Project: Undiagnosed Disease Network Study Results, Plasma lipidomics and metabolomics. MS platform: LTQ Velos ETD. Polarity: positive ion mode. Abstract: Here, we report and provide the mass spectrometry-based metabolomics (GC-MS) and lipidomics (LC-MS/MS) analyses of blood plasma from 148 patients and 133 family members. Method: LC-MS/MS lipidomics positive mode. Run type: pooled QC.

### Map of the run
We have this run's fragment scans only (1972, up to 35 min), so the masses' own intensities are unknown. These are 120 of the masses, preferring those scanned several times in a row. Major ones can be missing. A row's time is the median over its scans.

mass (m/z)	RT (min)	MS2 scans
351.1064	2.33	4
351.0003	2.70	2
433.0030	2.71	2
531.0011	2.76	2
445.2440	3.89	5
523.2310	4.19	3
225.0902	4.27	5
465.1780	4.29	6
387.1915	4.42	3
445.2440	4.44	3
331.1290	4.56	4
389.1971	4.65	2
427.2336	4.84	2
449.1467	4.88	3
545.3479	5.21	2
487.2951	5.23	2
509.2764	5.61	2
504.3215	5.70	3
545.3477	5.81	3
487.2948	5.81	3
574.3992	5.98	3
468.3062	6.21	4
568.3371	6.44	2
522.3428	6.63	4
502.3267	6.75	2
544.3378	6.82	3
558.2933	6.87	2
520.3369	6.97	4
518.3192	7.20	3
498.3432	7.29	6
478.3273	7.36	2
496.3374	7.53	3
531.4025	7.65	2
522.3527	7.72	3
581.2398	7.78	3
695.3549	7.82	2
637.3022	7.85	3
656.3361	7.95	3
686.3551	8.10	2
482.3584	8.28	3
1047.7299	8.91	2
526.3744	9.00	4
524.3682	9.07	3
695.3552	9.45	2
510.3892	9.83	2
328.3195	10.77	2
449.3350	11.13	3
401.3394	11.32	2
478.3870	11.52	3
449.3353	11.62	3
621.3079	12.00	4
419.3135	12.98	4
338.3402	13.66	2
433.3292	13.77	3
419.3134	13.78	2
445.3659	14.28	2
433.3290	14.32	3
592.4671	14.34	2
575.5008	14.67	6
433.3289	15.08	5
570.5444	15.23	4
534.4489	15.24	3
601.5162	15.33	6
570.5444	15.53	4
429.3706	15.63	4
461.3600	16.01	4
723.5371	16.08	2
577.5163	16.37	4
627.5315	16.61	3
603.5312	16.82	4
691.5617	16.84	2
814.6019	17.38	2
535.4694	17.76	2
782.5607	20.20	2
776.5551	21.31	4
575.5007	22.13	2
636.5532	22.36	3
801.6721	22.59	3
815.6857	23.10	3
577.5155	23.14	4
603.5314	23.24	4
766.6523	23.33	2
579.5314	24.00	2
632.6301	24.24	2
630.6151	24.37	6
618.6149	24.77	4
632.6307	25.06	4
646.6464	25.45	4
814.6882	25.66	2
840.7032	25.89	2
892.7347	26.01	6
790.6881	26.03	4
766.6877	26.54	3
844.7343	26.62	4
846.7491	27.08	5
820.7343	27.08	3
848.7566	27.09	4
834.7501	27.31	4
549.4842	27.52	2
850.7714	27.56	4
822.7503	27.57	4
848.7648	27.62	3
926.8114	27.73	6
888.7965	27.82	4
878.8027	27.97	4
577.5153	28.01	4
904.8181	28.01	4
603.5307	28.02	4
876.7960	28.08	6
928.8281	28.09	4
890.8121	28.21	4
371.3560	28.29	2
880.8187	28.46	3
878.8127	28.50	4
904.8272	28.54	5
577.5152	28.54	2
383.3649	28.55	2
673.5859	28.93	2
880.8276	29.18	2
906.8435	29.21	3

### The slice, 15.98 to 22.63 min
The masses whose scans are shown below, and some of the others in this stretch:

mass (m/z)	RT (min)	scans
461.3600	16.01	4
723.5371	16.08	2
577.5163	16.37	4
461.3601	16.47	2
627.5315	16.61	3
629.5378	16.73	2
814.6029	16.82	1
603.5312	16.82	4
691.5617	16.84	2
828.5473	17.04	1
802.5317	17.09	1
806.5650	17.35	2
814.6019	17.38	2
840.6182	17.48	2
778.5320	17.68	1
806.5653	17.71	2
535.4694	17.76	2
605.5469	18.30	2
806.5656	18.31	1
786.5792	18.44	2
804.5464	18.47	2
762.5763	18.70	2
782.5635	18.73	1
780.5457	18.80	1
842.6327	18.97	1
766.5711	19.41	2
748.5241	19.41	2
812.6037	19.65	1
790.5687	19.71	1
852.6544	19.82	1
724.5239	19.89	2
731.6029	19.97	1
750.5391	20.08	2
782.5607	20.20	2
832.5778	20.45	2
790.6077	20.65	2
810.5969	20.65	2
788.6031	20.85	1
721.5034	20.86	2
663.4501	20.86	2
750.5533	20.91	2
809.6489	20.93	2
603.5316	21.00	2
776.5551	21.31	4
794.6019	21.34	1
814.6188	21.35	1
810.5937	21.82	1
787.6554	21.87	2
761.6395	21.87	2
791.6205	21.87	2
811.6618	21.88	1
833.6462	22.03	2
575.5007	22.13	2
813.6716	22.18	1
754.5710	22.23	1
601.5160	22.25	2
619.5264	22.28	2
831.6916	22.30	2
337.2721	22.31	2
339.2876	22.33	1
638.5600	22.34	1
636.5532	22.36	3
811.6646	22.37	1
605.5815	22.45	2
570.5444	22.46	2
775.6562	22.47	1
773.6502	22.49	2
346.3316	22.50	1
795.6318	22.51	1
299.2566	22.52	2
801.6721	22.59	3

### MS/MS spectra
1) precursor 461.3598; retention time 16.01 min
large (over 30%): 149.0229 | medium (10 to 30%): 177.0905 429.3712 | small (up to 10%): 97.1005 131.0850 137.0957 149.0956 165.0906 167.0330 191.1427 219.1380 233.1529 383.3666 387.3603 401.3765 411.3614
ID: Tentative composition C29H49O4+.
Annotated peaks:
  191.1427 C13H19O+
  177.0905 C11H13O2+
  165.0906 C10H13O2+
  149.0229 C8H5O3+
  137.0957 C9H13O+

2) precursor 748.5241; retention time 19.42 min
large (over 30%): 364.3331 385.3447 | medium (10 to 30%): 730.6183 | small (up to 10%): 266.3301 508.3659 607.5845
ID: A weak lead: PE 38:5, C43H76NO8P, [M+H-H2O]+.
Annotated peaks:
  385.3447 C27H45O+

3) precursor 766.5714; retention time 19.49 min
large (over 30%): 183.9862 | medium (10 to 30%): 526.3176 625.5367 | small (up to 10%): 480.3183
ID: Tentative composition C44H81NO7P+. This scan alone may not settle the call.

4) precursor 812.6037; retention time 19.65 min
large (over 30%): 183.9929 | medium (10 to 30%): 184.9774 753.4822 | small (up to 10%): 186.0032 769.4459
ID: Tentative composition C46H85NO8P+. What was isolated is the M+2 isotope of that ion.

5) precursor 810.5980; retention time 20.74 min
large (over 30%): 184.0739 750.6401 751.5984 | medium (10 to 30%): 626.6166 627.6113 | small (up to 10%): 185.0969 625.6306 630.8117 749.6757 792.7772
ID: Fragments are those of a phosphatidylcholine. Mass fits PC 38:4, C46H84NO8P, as [M+H]+.
Annotated peaks:
  751.5984 C45H84O6P+ (loss of CHNO2)

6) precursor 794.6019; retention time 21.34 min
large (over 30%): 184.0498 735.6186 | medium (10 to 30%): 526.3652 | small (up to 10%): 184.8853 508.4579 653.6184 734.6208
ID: A weak lead: PC 38:3, C46H86NO8P, [M+H-H2O]+.
Annotated peaks:
  526.3652 C29H53NO5P+

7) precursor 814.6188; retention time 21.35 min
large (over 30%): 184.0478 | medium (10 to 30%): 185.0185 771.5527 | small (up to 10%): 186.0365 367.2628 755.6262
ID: Tentative composition C46H87NO8P+. What was isolated is the M+2 isotope of that ion.

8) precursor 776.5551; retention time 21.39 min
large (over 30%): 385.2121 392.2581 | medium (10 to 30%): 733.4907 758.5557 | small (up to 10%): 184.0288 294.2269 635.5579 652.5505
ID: Tentative composition C45H79NO7P+.
Annotated peaks:
  392.2581 C26H34NO2+
  385.2121 C20H34O5P+

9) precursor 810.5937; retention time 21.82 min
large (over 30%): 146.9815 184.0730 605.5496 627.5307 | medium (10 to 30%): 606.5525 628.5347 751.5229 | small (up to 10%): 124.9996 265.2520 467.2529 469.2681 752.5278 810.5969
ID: Tentative composition C44H86NNaO8P+. This scan alone may not settle the call.
Annotated peaks:
  810.5969 precursor
  751.5229 C41H77NaO8P+ (loss of C3H9N)
  605.5496 C39H73O4+
  467.2529 C23H41NaO6P+
  146.9815 C2H5NaO4P+

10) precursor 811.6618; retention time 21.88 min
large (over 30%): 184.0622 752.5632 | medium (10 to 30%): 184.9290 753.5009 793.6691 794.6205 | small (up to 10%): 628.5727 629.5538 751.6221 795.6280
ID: A weak lead: SM 42:3;O2, C47H91N2O6P, [M+H]+. This scan alone may not settle the call.
Annotated peaks:
  184.0622 C11H8N2O+•

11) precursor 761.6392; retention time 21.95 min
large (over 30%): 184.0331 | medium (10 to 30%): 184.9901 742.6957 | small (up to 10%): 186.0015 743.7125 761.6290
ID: Tentative composition C43H88N2O6P+. What was isolated is the M+2 isotope of that ion.

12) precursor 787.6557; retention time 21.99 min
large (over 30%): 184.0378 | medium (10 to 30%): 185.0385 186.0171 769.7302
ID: Tentative composition C45H90N2O6P+. What was isolated is the M+2 isotope of that ion.

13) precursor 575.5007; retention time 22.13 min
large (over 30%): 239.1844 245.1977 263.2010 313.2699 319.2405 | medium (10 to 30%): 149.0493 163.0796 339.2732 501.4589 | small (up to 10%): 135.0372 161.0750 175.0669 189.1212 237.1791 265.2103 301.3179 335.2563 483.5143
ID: Ion formula C37H67O4+; adduct and structure open. This scan alone may not settle the call. Some main peaks are unassigned, so the spectrum may be mixed.

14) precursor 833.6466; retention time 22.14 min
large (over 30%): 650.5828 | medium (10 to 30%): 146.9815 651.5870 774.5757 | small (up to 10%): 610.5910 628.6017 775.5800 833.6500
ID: Ion C47H91N2NaO6P+, likely [M+Na]+ of C47H91N2O6P; structure open.
Annotated peaks:
  833.6500 precursor
  774.5757 C44H82NNaO6P+ (loss of C3H9N)
  146.9815 C2H5NaO4P+

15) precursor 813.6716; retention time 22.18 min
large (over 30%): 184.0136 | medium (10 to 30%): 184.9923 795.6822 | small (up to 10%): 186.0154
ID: A weak lead: SM 42:3;O2, C47H91N2O6P, [M+H]+. What was isolated is the M+2 isotope of that ion.

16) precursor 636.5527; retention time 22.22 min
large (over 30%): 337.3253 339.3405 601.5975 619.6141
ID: Likely inorganic or metal-containing ion.

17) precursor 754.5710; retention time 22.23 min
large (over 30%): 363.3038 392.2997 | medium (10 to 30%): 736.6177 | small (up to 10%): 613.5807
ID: Tentative composition C43H81NO7P+.

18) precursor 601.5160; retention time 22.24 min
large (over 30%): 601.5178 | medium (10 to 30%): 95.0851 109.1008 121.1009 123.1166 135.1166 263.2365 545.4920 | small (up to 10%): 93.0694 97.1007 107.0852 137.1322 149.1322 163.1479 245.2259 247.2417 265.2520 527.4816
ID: Tentative composition C39H69O4+.
Annotated peaks:
  601.5178 precursor
  545.4920 C36H65O3+ (loss of C3H4O)
  527.4816 C36H63O2+ (loss of C3H6O2)
  265.2520 C18H33O+
  263.2365 C18H31O+
  247.2417 C18H31+
  245.2259 C18H29+
  163.1479 C12H19+
  149.1322 C11H17+
  137.1322 C10H17+
  135.1166 C10H15+
  123.1166 C9H15+
  121.1009 C9H13+
  109.1008 C8H13+
  107.0852 C8H11+
  97.1007 C7H13+
  95.0851 C7H11+
  93.0694 C7H9+

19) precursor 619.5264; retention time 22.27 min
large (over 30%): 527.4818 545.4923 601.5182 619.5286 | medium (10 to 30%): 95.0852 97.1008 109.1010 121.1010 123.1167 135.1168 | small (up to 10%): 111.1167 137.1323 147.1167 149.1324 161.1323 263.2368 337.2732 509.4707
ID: Ion C39H71O5+, likely [M+H]+ of C39H70O5; structure open.
Annotated peaks:
  619.5286 precursor
  601.5182 C39H69O4+ (loss of H2O)
  545.4923 C36H65O3+ (loss of C3H6O2)
  527.4818 C36H63O2+ (loss of C3H8O3)
  509.4707 C36H61O+
  337.2732 C21H37O3+
  263.2368 C18H31O+
  161.1323 C12H17+
  149.1324 C11H17+
  147.1167 C11H15+
  137.1323 C10H17+
  135.1168 C10H15+
  123.1167 C9H15+
  121.1010 C9H13+
  111.1167 C8H15+
  109.1010 C8H13+
  97.1008 C7H13+
  95.0852 C7H11+

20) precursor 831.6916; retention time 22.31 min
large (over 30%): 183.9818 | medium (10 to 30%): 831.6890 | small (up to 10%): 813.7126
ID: Tentative composition C47H96N2O7P+. This scan alone may not settle the call. Some main peaks are unassigned, so the spectrum may be mixed.

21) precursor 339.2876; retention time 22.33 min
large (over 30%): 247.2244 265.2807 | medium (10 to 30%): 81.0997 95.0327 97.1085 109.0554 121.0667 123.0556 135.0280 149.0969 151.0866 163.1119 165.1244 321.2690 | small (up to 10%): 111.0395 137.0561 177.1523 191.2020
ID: Ion formula C21H39O3+; adduct and structure open. This scan alone may not settle the call. Some main peaks are unassigned, so the spectrum may be mixed.

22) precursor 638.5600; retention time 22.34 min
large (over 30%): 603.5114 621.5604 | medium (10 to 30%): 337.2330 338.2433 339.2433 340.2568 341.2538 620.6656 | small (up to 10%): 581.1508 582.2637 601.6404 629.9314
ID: Tentative composition C39H74NO5+. What was isolated is the M+2 isotope of that ion.

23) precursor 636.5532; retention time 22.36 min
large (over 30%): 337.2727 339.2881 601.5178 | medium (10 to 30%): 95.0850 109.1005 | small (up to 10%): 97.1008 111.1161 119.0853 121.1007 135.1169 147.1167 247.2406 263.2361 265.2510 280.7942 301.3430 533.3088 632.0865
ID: Level 3: DG 18:1_18:2 | C39H70O5 | [M+NH4]+.
Annotated peaks:
  601.5178 C39H69O4+ (loss of H2O + NH3)
  339.2881 C21H39O3+
  337.2727 C21H37O3+
  265.2510 C18H33O+
  263.2361 C18H31O+
  247.2406 C18H31+
  135.1169 C10H15+
  121.1007 C9H13+
  111.1161 C8H15+
  109.1005 C8H13+
  97.1008 C7H13+
  95.0850 C7H11+

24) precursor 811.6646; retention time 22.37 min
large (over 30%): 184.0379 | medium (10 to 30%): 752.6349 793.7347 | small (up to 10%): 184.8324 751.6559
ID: Probably SM 42:3;O2, C47H91N2O6P, as [M+H]+. This scan alone may not settle the call.
Annotated peaks:
  184.0379 C11H6NO2+

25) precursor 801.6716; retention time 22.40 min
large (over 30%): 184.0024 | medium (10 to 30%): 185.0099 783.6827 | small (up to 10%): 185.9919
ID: Tentative composition C46H92N2O6P+. What was isolated is the M+2 isotope of that ion.

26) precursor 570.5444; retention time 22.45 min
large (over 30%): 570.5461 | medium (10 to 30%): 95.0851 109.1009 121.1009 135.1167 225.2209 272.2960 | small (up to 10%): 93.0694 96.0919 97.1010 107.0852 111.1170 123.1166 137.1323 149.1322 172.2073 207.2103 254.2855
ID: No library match. Formula: undetermined. Small ions: 149.1322 C11H17+, 137.1323 C10H17+, 135.1167 C10H15+, 123.1166 C9H15+, 121.1009 C9H13+, 111.1170 C8H15+, 109.1009 C8H13+, 107.0852 C8H11+, 97.1010 C7H13+, 95.0851 C7H11+, 93.0694 C7H9+.

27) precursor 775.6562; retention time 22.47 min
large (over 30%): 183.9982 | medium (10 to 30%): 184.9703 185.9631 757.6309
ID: Tentative composition C44H90N2O6P+. What was isolated is the M+2 isotope of that ion.

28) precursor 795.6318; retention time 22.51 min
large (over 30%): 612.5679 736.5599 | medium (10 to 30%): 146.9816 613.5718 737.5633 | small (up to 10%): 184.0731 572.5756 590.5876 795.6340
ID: Ion C44H89N2NaO6P+, likely [M+Na]+ of C44H89N2O6P; structure open.
Annotated peaks:
  795.6340 precursor
  736.5599 C41H80NNaO6P+ (loss of C3H9N)
  146.9816 C2H5NaO4P+

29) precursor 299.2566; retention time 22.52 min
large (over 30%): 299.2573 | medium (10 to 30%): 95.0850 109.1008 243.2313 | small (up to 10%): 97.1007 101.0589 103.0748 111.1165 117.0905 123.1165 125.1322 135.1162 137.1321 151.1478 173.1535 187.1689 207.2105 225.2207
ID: Ion formula C18H35O3+; adduct and structure open.
Annotated peaks:
  299.2573 precursor
  243.2313 C15H31O2+ (loss of C3H4O)
  225.2207 C15H29O+ (loss of C3H6O2)
  207.2105 C15H27+ (loss of C3H8O3)
  173.1535 C10H21O2+
  151.1478 C11H19+
  137.1321 C10H17+
  125.1322 C9H17+
  123.1165 C9H15+
  117.0905 C6H13O2+
  111.1165 C8H15+
  109.1008 C8H13+
  103.0748 C5H11O2+
  97.1007 C7H13+
  95.0850 C7H11+

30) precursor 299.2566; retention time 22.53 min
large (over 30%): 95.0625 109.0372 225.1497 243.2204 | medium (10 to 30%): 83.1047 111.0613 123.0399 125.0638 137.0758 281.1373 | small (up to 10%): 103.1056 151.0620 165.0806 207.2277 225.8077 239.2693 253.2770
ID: Ion formula C18H35O3+; adduct and structure open. This scan alone may not settle the call. Some main peaks are unassigned, so the spectrum may be mixed.

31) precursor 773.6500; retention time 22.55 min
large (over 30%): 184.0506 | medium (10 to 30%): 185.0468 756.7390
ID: Comes out with scan 28, and the two masses fit one molecule, C44H89N2O6P, as [M+Na]+ there and [M+H]+ here. A weak lead: PE-Cer 42:1;O2, C44H89N2O6P, [M+H]+. This scan alone may not settle the call.
Annotated peaks:
  184.0506 C12H8O2+•

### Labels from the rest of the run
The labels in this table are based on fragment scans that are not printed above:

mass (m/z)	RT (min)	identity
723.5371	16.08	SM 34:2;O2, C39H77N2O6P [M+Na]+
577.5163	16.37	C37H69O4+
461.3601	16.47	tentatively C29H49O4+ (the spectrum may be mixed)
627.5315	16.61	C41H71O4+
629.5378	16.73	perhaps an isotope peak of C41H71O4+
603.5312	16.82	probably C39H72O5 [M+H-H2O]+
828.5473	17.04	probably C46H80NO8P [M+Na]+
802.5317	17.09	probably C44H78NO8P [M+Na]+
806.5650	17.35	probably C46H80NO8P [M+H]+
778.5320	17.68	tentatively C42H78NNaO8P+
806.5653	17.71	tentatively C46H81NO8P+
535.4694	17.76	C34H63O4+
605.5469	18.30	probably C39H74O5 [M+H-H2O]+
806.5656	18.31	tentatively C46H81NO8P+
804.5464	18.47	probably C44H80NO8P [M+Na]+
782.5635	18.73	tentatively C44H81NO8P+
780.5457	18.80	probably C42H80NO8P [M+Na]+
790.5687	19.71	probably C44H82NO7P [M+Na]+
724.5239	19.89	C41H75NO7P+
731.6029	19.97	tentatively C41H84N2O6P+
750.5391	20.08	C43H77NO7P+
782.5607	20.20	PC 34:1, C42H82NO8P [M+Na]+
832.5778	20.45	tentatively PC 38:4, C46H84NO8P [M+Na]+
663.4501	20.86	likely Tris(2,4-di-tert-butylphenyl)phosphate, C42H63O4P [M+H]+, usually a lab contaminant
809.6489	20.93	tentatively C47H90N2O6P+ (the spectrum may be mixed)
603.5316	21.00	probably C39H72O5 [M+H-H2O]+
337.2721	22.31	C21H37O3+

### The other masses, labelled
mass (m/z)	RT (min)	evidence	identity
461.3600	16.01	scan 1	tentatively C29H49O4+
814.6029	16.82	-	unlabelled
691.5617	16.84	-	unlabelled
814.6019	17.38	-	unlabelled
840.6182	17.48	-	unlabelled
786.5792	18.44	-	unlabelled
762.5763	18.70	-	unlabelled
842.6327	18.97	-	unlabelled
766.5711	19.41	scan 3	tentatively C44H81NO7P+
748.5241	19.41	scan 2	tentatively PE 38:5, C43H76NO8P [M+H-H2O]+
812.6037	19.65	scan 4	perhaps an isotope peak of C46H85NO8P+
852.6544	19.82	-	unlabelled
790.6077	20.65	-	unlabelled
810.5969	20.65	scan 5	PC 38:4, C46H84NO8P [M+H]+
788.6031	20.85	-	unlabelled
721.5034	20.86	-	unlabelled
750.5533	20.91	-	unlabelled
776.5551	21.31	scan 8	tentatively C45H79NO7P+
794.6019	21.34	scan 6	tentatively PC 38:3, C46H86NO8P [M+H-H2O]+
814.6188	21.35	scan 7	perhaps an isotope peak of C46H87NO8P+
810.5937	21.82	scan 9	tentatively C44H86NNaO8P+
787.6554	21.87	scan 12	perhaps an isotope peak of C45H90N2O6P+
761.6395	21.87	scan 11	perhaps an isotope peak of C43H88N2O6P+
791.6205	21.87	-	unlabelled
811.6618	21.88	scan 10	tentatively SM 42:3;O2, C47H91N2O6P [M+H]+
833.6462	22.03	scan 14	probably C47H91N2O6P [M+Na]+
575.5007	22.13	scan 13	probably C37H67O4+ (the spectrum may be mixed)
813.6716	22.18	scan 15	perhaps an isotope peak of C47H92N2O6P+
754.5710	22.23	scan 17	tentatively C43H81NO7P+
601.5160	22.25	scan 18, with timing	probably [M+H-H2O]+ of the molecule that gives 619.5264 (C39H70O5)
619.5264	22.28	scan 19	probably C39H70O5 [M+H]+
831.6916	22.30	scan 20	tentatively C47H96N2O7P+ (the spectrum may be mixed)
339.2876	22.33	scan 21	probably C21H39O3+ (the spectrum may be mixed)
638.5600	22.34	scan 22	perhaps an isotope peak of C39H74NO5+
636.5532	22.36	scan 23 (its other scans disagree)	DG 18:1_18:2, C39H70O5 [M+NH4]+
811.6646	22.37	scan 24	likely SM 42:3;O2, C47H91N2O6P [M+H]+
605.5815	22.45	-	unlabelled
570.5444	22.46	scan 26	unlabelled
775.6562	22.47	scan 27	perhaps an isotope peak of C44H90N2O6P+
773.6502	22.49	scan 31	tentatively PE-Cer 42:1;O2, C44H89N2O6P [M+H]+
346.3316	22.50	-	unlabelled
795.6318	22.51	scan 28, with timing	probably [M+Na]+ of the molecule that gives 773.6502 (tentatively PE-Cer 42:1;O2)
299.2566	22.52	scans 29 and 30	C18H35O3+
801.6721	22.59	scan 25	perhaps an isotope peak of C46H92N2O6P+

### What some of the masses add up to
- At 22.28 min, 2 masses probably come from one molecule, C39H70O5: 619.5264 [M+H]+ and 601.5160 [M+H-H2O]+.
- At 22.49 min, 2 masses probably come from one molecule, tentatively PE-Cer 42:1;O2 (C44H89N2O6P): 773.6502 [M+H]+ and 795.6318 [M+Na]+.